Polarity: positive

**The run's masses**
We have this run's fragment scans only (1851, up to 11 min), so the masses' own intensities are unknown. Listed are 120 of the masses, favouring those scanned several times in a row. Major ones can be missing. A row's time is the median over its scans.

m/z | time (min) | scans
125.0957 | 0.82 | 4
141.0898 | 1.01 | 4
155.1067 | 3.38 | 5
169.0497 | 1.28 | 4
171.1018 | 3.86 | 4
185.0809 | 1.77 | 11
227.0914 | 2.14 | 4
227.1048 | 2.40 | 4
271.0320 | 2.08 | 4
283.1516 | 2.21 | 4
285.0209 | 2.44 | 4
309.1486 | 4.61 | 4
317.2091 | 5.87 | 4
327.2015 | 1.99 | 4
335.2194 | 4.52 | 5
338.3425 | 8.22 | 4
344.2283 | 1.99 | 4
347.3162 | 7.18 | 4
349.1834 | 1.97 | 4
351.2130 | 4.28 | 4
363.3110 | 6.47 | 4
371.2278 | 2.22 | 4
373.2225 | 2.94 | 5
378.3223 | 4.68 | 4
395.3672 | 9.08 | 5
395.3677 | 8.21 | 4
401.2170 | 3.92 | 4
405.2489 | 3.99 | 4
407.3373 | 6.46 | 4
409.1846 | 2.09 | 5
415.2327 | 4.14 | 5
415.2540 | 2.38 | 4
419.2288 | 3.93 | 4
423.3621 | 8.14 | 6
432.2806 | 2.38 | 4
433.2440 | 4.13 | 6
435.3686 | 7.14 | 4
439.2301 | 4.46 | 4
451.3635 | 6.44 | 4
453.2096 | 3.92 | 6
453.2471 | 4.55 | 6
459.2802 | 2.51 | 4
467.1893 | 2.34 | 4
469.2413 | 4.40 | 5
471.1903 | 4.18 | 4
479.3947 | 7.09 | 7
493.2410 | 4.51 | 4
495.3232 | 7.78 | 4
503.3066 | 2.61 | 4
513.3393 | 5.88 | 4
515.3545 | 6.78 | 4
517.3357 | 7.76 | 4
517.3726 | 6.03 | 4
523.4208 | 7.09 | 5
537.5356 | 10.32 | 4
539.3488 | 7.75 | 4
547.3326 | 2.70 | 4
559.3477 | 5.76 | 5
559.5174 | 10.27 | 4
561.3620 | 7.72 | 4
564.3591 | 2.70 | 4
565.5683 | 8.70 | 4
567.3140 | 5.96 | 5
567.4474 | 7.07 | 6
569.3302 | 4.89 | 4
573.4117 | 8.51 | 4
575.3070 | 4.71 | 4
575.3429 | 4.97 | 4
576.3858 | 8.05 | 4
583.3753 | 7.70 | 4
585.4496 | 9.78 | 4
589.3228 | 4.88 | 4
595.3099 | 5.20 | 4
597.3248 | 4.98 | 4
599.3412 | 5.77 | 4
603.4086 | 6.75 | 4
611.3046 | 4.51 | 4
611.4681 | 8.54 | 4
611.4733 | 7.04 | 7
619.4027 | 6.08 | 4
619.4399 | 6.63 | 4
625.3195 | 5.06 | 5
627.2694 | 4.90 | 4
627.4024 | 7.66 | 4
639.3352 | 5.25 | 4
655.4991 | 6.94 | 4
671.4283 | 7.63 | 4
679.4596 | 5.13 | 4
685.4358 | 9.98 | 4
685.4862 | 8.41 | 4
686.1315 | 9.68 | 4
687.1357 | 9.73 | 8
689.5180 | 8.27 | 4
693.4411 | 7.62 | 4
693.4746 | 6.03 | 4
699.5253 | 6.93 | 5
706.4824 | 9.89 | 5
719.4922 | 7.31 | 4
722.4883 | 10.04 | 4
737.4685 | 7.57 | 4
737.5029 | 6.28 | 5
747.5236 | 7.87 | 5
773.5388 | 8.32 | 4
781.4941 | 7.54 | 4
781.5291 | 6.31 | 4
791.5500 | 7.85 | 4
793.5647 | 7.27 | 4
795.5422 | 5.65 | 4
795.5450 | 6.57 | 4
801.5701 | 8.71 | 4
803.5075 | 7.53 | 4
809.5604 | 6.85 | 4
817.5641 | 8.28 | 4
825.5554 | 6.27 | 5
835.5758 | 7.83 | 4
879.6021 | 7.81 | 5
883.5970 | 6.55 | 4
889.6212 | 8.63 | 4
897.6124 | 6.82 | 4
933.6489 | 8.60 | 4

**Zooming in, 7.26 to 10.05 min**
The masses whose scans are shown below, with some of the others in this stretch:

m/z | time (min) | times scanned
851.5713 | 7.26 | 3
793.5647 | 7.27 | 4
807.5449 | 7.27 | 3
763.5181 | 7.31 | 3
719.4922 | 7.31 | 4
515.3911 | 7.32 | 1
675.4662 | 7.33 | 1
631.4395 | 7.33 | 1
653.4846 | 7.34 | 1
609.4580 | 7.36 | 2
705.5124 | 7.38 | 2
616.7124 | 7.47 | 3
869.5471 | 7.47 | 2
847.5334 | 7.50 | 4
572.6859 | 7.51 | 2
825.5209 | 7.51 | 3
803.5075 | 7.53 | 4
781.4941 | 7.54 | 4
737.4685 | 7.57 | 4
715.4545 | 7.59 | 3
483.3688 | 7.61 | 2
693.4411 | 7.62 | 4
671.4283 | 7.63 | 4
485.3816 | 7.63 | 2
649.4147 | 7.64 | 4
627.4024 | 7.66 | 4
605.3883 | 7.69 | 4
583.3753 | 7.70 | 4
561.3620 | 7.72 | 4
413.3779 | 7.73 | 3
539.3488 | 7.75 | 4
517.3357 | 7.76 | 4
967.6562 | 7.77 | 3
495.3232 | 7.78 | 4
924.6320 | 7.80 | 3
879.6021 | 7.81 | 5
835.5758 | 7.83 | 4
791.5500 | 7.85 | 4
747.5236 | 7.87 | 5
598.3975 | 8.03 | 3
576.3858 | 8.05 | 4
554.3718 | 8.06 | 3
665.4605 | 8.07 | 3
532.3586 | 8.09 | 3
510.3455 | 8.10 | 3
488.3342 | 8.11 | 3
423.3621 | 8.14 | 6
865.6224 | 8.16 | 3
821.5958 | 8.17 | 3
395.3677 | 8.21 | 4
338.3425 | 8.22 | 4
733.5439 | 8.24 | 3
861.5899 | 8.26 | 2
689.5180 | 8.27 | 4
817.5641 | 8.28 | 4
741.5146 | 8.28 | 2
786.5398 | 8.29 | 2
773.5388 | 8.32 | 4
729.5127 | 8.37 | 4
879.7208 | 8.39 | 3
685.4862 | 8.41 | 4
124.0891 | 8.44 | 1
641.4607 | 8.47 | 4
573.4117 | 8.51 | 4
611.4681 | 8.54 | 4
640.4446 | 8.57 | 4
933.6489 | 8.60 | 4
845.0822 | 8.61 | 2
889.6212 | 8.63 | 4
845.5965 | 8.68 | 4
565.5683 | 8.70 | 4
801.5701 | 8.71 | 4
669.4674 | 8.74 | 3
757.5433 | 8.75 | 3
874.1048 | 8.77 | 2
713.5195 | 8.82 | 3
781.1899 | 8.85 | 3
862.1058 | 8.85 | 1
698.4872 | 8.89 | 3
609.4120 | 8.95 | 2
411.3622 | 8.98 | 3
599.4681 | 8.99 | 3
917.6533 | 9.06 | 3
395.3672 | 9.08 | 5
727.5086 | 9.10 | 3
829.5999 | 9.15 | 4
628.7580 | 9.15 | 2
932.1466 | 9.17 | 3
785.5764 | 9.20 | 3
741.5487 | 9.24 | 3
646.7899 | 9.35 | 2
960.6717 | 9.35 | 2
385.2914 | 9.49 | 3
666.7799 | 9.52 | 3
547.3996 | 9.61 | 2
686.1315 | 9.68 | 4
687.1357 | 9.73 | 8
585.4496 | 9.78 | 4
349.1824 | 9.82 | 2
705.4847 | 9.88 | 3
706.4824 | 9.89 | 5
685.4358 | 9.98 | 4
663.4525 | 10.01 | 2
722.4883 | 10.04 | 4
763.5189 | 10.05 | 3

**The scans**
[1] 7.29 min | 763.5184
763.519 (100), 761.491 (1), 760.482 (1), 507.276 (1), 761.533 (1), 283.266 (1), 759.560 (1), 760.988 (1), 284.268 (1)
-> Ion formula probably C38H76NaO13+.

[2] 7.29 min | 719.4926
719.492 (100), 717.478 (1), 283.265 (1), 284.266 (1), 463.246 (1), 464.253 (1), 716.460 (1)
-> Ion formula probably C36H72NaO12+. This scan alone may not settle the call.

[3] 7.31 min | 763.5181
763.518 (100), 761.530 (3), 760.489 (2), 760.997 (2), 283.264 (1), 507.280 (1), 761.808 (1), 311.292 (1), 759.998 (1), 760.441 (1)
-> Ion formula probably C38H76NaO13+. Another ion of the same compound would help confirm this.

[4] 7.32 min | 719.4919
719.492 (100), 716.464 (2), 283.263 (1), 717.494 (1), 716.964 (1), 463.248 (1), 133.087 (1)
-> Ion formula probably C36H72NaO12+.

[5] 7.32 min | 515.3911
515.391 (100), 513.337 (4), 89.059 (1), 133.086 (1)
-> Ion formula probably C27H56NaO7+. This scan alone may not settle the call.

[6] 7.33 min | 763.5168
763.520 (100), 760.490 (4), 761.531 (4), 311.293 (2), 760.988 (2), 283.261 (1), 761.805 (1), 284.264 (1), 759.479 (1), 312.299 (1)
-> Ion formula probably C38H76NaO13+. Another ion of the same compound would help confirm this.

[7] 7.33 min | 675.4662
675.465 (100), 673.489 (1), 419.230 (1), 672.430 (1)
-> Ion formula probably C34H68NaO11+. This scan alone may not settle the call.

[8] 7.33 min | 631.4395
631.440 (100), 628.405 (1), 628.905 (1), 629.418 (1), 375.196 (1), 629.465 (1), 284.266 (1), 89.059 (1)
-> Ion formula probably C32H64NaO10+. This scan alone may not settle the call.

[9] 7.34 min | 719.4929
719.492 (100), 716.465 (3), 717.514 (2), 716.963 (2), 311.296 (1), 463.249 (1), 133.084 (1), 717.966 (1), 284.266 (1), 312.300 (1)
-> Ion formula probably C36H72NaO12+. This scan alone may not settle the call.

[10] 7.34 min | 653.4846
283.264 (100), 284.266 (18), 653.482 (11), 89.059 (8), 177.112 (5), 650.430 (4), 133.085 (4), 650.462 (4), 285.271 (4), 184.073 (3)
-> [M+H]+ of C34H68O11; a weak lead is CCCCCCCCCCCCCCCC(=O)OCCOCCOCCOCCOCCOCCOCCOCCOCCO or something close to it.
Peak formulas, by exact mass: 653.482 = precursor | 283.264 = C18H35O2+ | 177.112 = C8H17O4+ | 133.085 = C6H13O3+ | 89.059 = C4H9O2+

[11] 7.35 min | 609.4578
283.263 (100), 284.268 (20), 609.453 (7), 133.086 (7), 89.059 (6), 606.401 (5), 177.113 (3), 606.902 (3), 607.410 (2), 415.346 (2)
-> [M+H]+ of C32H64O10; probably CCCCCCCCCCCCCCCC(=O)OCCOCCOCCOCCOCCOCCOCCOCCO or a near isomer. Likely class: Fatty Acyls.
Peak formulas, by exact mass: 609.453 = precursor | 283.263 = C18H35O2+ | 133.086 = C6H13O3+ | 89.059 = C4H9O2+

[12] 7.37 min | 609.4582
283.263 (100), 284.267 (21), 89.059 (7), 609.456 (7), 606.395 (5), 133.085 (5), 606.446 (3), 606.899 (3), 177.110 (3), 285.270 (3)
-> Ion formula probably C32H65O10+. This scan alone may not settle the call.
Possible structures for C32H64O10 [M+H]+ (probability): CCCCCCCCCCCCCCCC(=O)OCCOCCOCCOCCOCCOCCOCCOCCO (0.15) | none of these (0.85)
Peak formulas, by exact mass: 609.456 = precursor | 283.263 = C18H35O2+ | 133.085 = C6H13O3+ | 89.059 = C4H9O2+

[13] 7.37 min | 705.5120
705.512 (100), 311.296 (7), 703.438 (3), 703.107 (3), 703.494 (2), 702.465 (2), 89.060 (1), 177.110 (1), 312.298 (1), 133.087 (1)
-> Fragments with one fitting formula: 89.060 C4H9O2+. No confident formula. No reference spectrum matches.

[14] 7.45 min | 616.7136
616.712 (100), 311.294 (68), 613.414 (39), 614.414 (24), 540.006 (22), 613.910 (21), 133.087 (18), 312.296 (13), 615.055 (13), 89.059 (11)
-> Likely inorganic or metal-containing ion. This scan alone may not settle the call.

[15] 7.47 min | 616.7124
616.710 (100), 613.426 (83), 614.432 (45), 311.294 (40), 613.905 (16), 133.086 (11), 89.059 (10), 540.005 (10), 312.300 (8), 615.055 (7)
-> Fragments with one fitting formula: 133.086 C6H13O3+, 89.059 C4H9O2+. No confident formula. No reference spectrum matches.

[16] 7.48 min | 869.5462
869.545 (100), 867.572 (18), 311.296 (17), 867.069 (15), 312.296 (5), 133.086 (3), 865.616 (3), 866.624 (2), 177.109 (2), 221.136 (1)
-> Fragments with one fitting formula: 133.086 C6H13O3+. No confident formula. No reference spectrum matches.

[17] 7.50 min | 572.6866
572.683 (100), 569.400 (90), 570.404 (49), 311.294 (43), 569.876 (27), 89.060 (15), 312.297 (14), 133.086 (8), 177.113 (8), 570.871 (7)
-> Fragments with one fitting formula: 133.086 C6H13O3+, 89.060 C4H9O2+. No confident formula. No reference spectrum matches.

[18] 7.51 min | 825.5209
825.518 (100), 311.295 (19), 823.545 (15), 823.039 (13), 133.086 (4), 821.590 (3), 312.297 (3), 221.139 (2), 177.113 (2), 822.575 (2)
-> Fragments with one fitting formula: 133.086 C6H13O3+. No confident formula. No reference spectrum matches.

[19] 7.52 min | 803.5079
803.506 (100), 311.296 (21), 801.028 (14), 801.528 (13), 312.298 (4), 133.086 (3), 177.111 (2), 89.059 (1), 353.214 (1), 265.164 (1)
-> Fragments with one fitting formula: 133.086 C6H13O3+, 89.059 C4H9O2+. No confident formula. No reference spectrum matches.

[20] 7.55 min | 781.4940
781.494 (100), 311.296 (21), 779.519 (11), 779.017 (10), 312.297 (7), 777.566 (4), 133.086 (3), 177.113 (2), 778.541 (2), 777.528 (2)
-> Fragments with one fitting formula: 133.086 C6H13O3+. No confident formula. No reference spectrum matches.

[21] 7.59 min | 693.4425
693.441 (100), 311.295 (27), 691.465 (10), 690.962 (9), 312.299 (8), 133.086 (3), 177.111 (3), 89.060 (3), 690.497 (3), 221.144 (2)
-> Fragments with one fitting formula: 133.086 C6H13O3+, 89.060 C4H9O2+. No confident formula. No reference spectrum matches.

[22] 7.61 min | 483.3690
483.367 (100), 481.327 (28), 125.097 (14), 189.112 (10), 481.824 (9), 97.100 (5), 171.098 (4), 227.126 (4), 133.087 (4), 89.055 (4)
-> Ion formula probably C28H51O6+. This scan alone may not settle the call.

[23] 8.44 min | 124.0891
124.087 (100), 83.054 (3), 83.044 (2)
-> Ion formula probably C6H10N3+.

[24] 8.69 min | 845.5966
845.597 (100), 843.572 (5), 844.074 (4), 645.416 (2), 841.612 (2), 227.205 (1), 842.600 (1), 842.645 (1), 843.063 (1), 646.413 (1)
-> Ion formula probably C44H86NaO13+. This scan alone may not settle the call.

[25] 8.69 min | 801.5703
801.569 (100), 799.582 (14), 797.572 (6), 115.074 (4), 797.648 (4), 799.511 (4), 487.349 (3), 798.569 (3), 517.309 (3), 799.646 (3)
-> Ion formula probably C42H82NaO12+. This scan alone may not settle the call.

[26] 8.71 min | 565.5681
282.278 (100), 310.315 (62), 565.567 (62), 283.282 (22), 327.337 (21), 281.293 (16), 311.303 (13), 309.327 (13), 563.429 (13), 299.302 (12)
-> Ion formula probably C36H73N2O2+.
Possible structures for C36H72N2O2 [M+H]+ (probability): N-[2-(hexadecanoylamino)ethyl]octadecanamide, CCCCCCCCCCCCCCCCCC(=O)NCCNC(=O)CCCCCCCCCCCCCCC (0.22) | none of these (0.78)
Peak formulas, by exact mass: 565.567 = precursor | 327.337 = C20H43N2O+ | 309.327 = C20H41N2+ | 282.278 = C18H36NO+ | 281.293 = C18H37N2+

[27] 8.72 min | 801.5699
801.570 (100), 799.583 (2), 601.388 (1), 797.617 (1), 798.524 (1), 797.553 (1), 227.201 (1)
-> Ion formula probably C42H82NaO12+. This scan alone may not settle the call.

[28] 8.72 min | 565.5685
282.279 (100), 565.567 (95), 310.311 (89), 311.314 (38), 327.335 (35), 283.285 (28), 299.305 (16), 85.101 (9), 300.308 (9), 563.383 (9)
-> [M+H]+ of C36H72N2O2; a weak lead is N-[2-(hexadecanoylamino)ethyl]octadecanamide, CCCCCCCCCCCCCCCCCC(=O)NCCNC(=O)CCCCCCCCCCCCCCC or something close to it. This scan alone may not settle the call.
Peak formulas, by exact mass: 565.567 = precursor | 310.311 = C20H40NO+ | 299.305 = C18H39N2O+ | 282.279 = C18H36NO+ | 85.101 = C6H13+

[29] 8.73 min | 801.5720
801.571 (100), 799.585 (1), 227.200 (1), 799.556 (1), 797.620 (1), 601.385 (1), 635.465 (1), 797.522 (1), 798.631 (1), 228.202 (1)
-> Ion formula probably C42H82NaO12+. This scan alone may not settle the call.

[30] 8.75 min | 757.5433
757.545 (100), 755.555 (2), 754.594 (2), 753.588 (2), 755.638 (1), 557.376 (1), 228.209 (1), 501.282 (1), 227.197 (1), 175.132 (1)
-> Ion formula probably C40H78NaO11+. Another ion of the same compound would help confirm this.

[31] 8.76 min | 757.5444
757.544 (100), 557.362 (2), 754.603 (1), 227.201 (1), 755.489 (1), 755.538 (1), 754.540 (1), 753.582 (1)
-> Ion formula probably C40H78NaO11+. Another ion of the same compound would help confirm this.

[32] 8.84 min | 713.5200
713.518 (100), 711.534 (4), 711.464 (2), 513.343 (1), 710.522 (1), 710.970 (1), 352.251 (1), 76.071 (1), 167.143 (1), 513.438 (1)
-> Fragments with one fitting formula: 167.143 C11H19O+. No confident formula. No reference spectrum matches.

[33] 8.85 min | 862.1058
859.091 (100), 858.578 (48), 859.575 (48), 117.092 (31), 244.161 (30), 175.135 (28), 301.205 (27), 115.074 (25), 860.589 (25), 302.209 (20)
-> No confident formula. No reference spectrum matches.

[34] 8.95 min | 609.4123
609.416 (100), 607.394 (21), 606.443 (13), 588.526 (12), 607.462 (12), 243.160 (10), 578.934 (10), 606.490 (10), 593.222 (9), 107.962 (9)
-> No confident formula. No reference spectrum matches.

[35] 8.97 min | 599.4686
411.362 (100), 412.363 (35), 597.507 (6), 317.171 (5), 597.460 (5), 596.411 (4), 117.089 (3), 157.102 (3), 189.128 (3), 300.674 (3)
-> Ion formula C38H63O5+; adduct and structure open. This scan alone may not settle the call.
Peak formulas, by exact mass: 411.362 = C29H47O+

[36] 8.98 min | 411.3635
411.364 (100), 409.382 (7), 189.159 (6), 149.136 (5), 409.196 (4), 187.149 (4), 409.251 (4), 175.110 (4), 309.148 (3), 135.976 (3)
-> Ion formula probably C29H47O+. This scan alone may not settle the call.

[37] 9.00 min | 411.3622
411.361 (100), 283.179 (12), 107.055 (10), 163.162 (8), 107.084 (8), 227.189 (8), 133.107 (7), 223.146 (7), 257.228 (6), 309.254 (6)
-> Ion formula probably C29H47O+. This scan alone may not settle the call.

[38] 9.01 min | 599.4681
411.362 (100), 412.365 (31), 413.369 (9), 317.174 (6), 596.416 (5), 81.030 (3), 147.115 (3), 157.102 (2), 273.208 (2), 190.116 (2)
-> Ion formula C38H63O5+; adduct and structure open. This scan alone may not settle the call.
Peak formulas, by exact mass: 411.362 = C29H47O+ | 317.174 = C19H25O4+

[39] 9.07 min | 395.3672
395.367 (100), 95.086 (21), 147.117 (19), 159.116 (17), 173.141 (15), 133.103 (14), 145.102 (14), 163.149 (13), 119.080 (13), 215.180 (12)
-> Ion formula probably C29H47+.

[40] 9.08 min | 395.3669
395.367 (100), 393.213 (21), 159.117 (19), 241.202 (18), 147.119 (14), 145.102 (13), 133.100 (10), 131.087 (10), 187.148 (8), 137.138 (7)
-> Ion formula probably C29H47+. This scan alone may not settle the call.

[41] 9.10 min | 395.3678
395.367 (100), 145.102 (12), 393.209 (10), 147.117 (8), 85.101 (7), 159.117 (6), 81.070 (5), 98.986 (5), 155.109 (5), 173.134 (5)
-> Ion formula C29H47+; adduct and structure open. This scan alone may not settle the call.

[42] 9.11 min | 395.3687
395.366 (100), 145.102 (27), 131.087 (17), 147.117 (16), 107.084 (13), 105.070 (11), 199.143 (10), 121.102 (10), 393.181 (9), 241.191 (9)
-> Ion formula probably C29H47+. This scan alone may not settle the call.

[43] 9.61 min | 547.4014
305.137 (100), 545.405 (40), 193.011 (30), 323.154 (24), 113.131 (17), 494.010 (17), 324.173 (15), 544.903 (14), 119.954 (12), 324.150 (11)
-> Ion formula C33H55O6+; adduct and structure open. This scan alone may not settle the call. Much of the strong signal is not assigned to this ion.

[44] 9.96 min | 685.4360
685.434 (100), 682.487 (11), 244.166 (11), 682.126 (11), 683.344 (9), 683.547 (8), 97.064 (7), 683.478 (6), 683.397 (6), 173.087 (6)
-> Ion formula C42H63NaO4P+; adduct and structure open. Another ion of the same compound would help confirm this.

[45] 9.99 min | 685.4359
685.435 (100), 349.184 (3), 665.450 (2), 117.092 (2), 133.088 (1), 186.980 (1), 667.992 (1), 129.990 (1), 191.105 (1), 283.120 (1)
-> Ion formula C42H63NaO4P+; adduct and structure open. Another ion of the same compound would help confirm this.

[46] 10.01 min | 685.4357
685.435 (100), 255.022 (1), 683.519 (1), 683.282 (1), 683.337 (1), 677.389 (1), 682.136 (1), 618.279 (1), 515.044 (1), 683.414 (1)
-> Ion formula C42H63NaO4P+; adduct and structure open. Another ion of the same compound would help confirm this.

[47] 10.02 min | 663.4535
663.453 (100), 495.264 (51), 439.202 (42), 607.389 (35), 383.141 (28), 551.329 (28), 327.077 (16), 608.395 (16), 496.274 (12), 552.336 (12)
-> [M+H]+ of C42H63O4P. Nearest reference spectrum Tris(2,4-di-tert-butylphenyl)phosphate, CC(C)(C)c1ccc(OP(=O)(Oc2ccc(C(C)(C)C)cc2C(C)(C)C)Oc2ccc(C(C)(C)C)cc2C(C)(C)C)c(C(C)(C)C)c1; the fit is partial, so an isomer is as likely.
Peak formulas, by exact mass: 663.453 = precursor | 607.389 = C38H56O4P+ (loss of C4H8) | 552.336 = C34H49O4P+• | 551.329 = C34H48O4P+ | 496.274 = C30H41O4P+• | 495.264 = C30H40O4P+ | 439.202 = C26H32O4P+ | 383.141 = C22H24O4P+ | 327.077 = C18H16O4P+

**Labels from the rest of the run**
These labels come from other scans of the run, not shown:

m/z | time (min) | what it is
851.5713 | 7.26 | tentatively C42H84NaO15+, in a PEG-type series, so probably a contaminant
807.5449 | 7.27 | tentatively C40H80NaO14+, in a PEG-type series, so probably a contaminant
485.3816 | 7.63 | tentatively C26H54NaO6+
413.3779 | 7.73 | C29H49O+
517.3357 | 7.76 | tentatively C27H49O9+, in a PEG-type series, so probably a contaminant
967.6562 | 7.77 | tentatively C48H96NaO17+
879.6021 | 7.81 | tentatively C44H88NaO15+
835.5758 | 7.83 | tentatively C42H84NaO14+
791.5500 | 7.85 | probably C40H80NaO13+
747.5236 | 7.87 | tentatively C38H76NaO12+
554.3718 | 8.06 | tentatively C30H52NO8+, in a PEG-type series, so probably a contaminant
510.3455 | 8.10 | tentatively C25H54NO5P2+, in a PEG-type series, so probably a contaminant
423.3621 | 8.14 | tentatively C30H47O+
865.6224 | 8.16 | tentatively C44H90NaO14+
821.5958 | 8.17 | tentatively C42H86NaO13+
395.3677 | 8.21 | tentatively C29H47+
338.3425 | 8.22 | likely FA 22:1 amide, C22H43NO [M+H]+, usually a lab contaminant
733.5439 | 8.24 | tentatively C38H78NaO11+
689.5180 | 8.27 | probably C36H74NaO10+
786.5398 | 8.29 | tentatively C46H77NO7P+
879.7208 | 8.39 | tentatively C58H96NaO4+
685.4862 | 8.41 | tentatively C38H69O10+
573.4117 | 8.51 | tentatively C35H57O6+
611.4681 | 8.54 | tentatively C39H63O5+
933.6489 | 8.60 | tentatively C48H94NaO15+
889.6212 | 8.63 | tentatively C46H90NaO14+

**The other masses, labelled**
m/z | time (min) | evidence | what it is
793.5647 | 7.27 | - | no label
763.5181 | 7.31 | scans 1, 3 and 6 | tentatively C38H76NaO13+, in a PEG-type series, so probably a contaminant
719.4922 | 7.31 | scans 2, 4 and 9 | tentatively C36H72NaO12+, in a PEG-type series, so probably a contaminant
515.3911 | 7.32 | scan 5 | tentatively C27H56NaO7+
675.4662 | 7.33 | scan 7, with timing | probably [M+Na]+ of the molecule that gives 653.4846 (C34H68O11), usually a lab contaminant
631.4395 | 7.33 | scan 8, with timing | probably [M+Na]+ of the molecule that gives 609.4580 (C32H64O10), usually a lab contaminant
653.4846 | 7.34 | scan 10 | tentatively CCCCCCCCCCCCCCCC(=O)OCCOCCOCCOCCOCCOCCOCCOCCOCCO or an isomer, C34H68O11 [M+H]+, usually a lab contaminant
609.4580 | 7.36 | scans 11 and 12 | likely CCCCCCCCCCCCCCCC(=O)OCCOCCOCCOCCOCCOCCOCCOCCO or an isomer, C32H64O10 [M+H]+, usually a lab contaminant
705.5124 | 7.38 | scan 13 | no label
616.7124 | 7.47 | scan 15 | no label
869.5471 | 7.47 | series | probably an ethoxylated polymer, in a series 44.026 Da apart in neutral mass
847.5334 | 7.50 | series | probably an ethoxylated polymer, in a series 44.026 Da apart in neutral mass
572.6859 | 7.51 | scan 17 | no label
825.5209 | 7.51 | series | probably an ethoxylated polymer, in a series 44.026 Da apart in neutral mass
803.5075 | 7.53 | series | probably an ethoxylated polymer, in a series 44.026 Da apart in neutral mass
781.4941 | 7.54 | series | probably an ethoxylated polymer, in a series 44.026 Da apart in neutral mass
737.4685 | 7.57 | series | probably an ethoxylated polymer, in a series 44.026 Da apart in neutral mass
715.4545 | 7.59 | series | probably an ethoxylated polymer, in a series 44.026 Da apart in neutral mass
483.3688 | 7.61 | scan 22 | tentatively C28H51O6+
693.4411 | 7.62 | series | probably an ethoxylated polymer, in a series 44.026 Da apart in neutral mass
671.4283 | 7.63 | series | probably an ethoxylated polymer, in a series 44.026 Da apart in neutral mass
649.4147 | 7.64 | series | probably an ethoxylated polymer, in a series 44.026 Da apart in neutral mass
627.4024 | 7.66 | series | probably an ethoxylated polymer, in a series 44.026 Da apart in neutral mass
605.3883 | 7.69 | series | probably an ethoxylated polymer, in a series 44.026 Da apart in neutral mass
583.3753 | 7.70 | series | probably an ethoxylated polymer, in a series 44.026 Da apart in neutral mass
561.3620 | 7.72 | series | probably an ethoxylated polymer, in a series 44.026 Da apart in neutral mass
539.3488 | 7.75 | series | probably an ethoxylated polymer, in a series 44.026 Da apart in neutral mass
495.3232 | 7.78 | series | probably an ethoxylated polymer, in a series 44.026 Da apart in neutral mass
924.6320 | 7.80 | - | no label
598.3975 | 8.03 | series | probably an ethoxylated polymer, in a series 44.026 Da apart in neutral mass
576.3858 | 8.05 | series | probably an ethoxylated polymer, in a series 44.026 Da apart in neutral mass
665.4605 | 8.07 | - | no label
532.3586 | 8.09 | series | probably an ethoxylated polymer, in a series 44.026 Da apart in neutral mass
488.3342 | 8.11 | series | probably an ethoxylated polymer, in a series 44.026 Da apart in neutral mass
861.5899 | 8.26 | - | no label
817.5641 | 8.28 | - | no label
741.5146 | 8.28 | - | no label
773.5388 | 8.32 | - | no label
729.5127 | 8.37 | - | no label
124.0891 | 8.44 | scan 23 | tentatively C6H10N3+
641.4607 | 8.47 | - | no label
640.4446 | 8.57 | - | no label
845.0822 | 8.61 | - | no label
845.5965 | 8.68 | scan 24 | tentatively C44H86NaO13+
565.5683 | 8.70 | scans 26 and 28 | tentatively N-[2-(hexadecanoylamino)ethyl]octadecanamide or an isomer, C36H72N2O2 [M+H]+, usually a lab contaminant
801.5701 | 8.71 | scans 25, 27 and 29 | tentatively C42H82NaO12+
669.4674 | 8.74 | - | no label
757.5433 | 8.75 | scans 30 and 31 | tentatively C40H78NaO11+
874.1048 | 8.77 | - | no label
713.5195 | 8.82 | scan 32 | no label
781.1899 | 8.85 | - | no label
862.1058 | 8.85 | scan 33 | no label
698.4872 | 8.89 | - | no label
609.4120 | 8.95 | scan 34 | no label
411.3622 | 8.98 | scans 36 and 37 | tentatively C29H47O+
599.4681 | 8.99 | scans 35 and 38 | probably C38H63O5+
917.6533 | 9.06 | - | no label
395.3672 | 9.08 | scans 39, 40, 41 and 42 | tentatively C29H47+
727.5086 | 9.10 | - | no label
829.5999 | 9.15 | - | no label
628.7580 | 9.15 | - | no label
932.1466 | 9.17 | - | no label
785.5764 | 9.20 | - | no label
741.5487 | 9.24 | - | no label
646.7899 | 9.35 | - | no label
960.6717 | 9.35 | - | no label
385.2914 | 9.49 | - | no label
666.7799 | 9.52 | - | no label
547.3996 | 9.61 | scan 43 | probably C33H55O6+ (the spectrum may be mixed)
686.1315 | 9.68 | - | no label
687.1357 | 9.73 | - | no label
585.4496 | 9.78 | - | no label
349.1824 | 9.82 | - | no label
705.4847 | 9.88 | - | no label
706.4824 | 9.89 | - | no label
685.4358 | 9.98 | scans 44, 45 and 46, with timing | probably [M+Na]+ of the molecule that gives 663.4525 (tentatively Tris(2,4-di-tert-butylphenyl)phosphate or an isomer), usually a lab contaminant
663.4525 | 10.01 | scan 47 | tentatively Tris(2,4-di-tert-butylphenyl)phosphate or an isomer, C42H63O4P [M+H]+, usually a lab contaminant
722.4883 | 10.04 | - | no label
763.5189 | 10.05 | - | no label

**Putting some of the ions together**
- At 7.34 min, 2 masses probably come from one molecule, tentatively CCCCCCCCCCCCCCCC(=O)OCCOCCOCCOCCOCCOCCOCCOCCOCCO or an isomer (C34H68O11), usually a lab contaminant: 653.4846 [M+H]+ and 675.4662 [M+Na]+.
- At 7.36 min, 2 masses probably come from one molecule, likely CCCCCCCCCCCCCCCC(=O)OCCOCCOCCOCCOCCOCCOCCOCCO or an isomer (C32H64O10), usually a lab contaminant: 609.4580 [M+H]+ and 631.4395 [M+Na]+.
- At 10.01 min, 2 masses probably come from one molecule, tentatively Tris(2,4-di-tert-butylphenyl)phosphate or an isomer (C42H63O4P), usually a lab contaminant: 663.4525 [M+H]+ and 685.4358 [M+Na]+.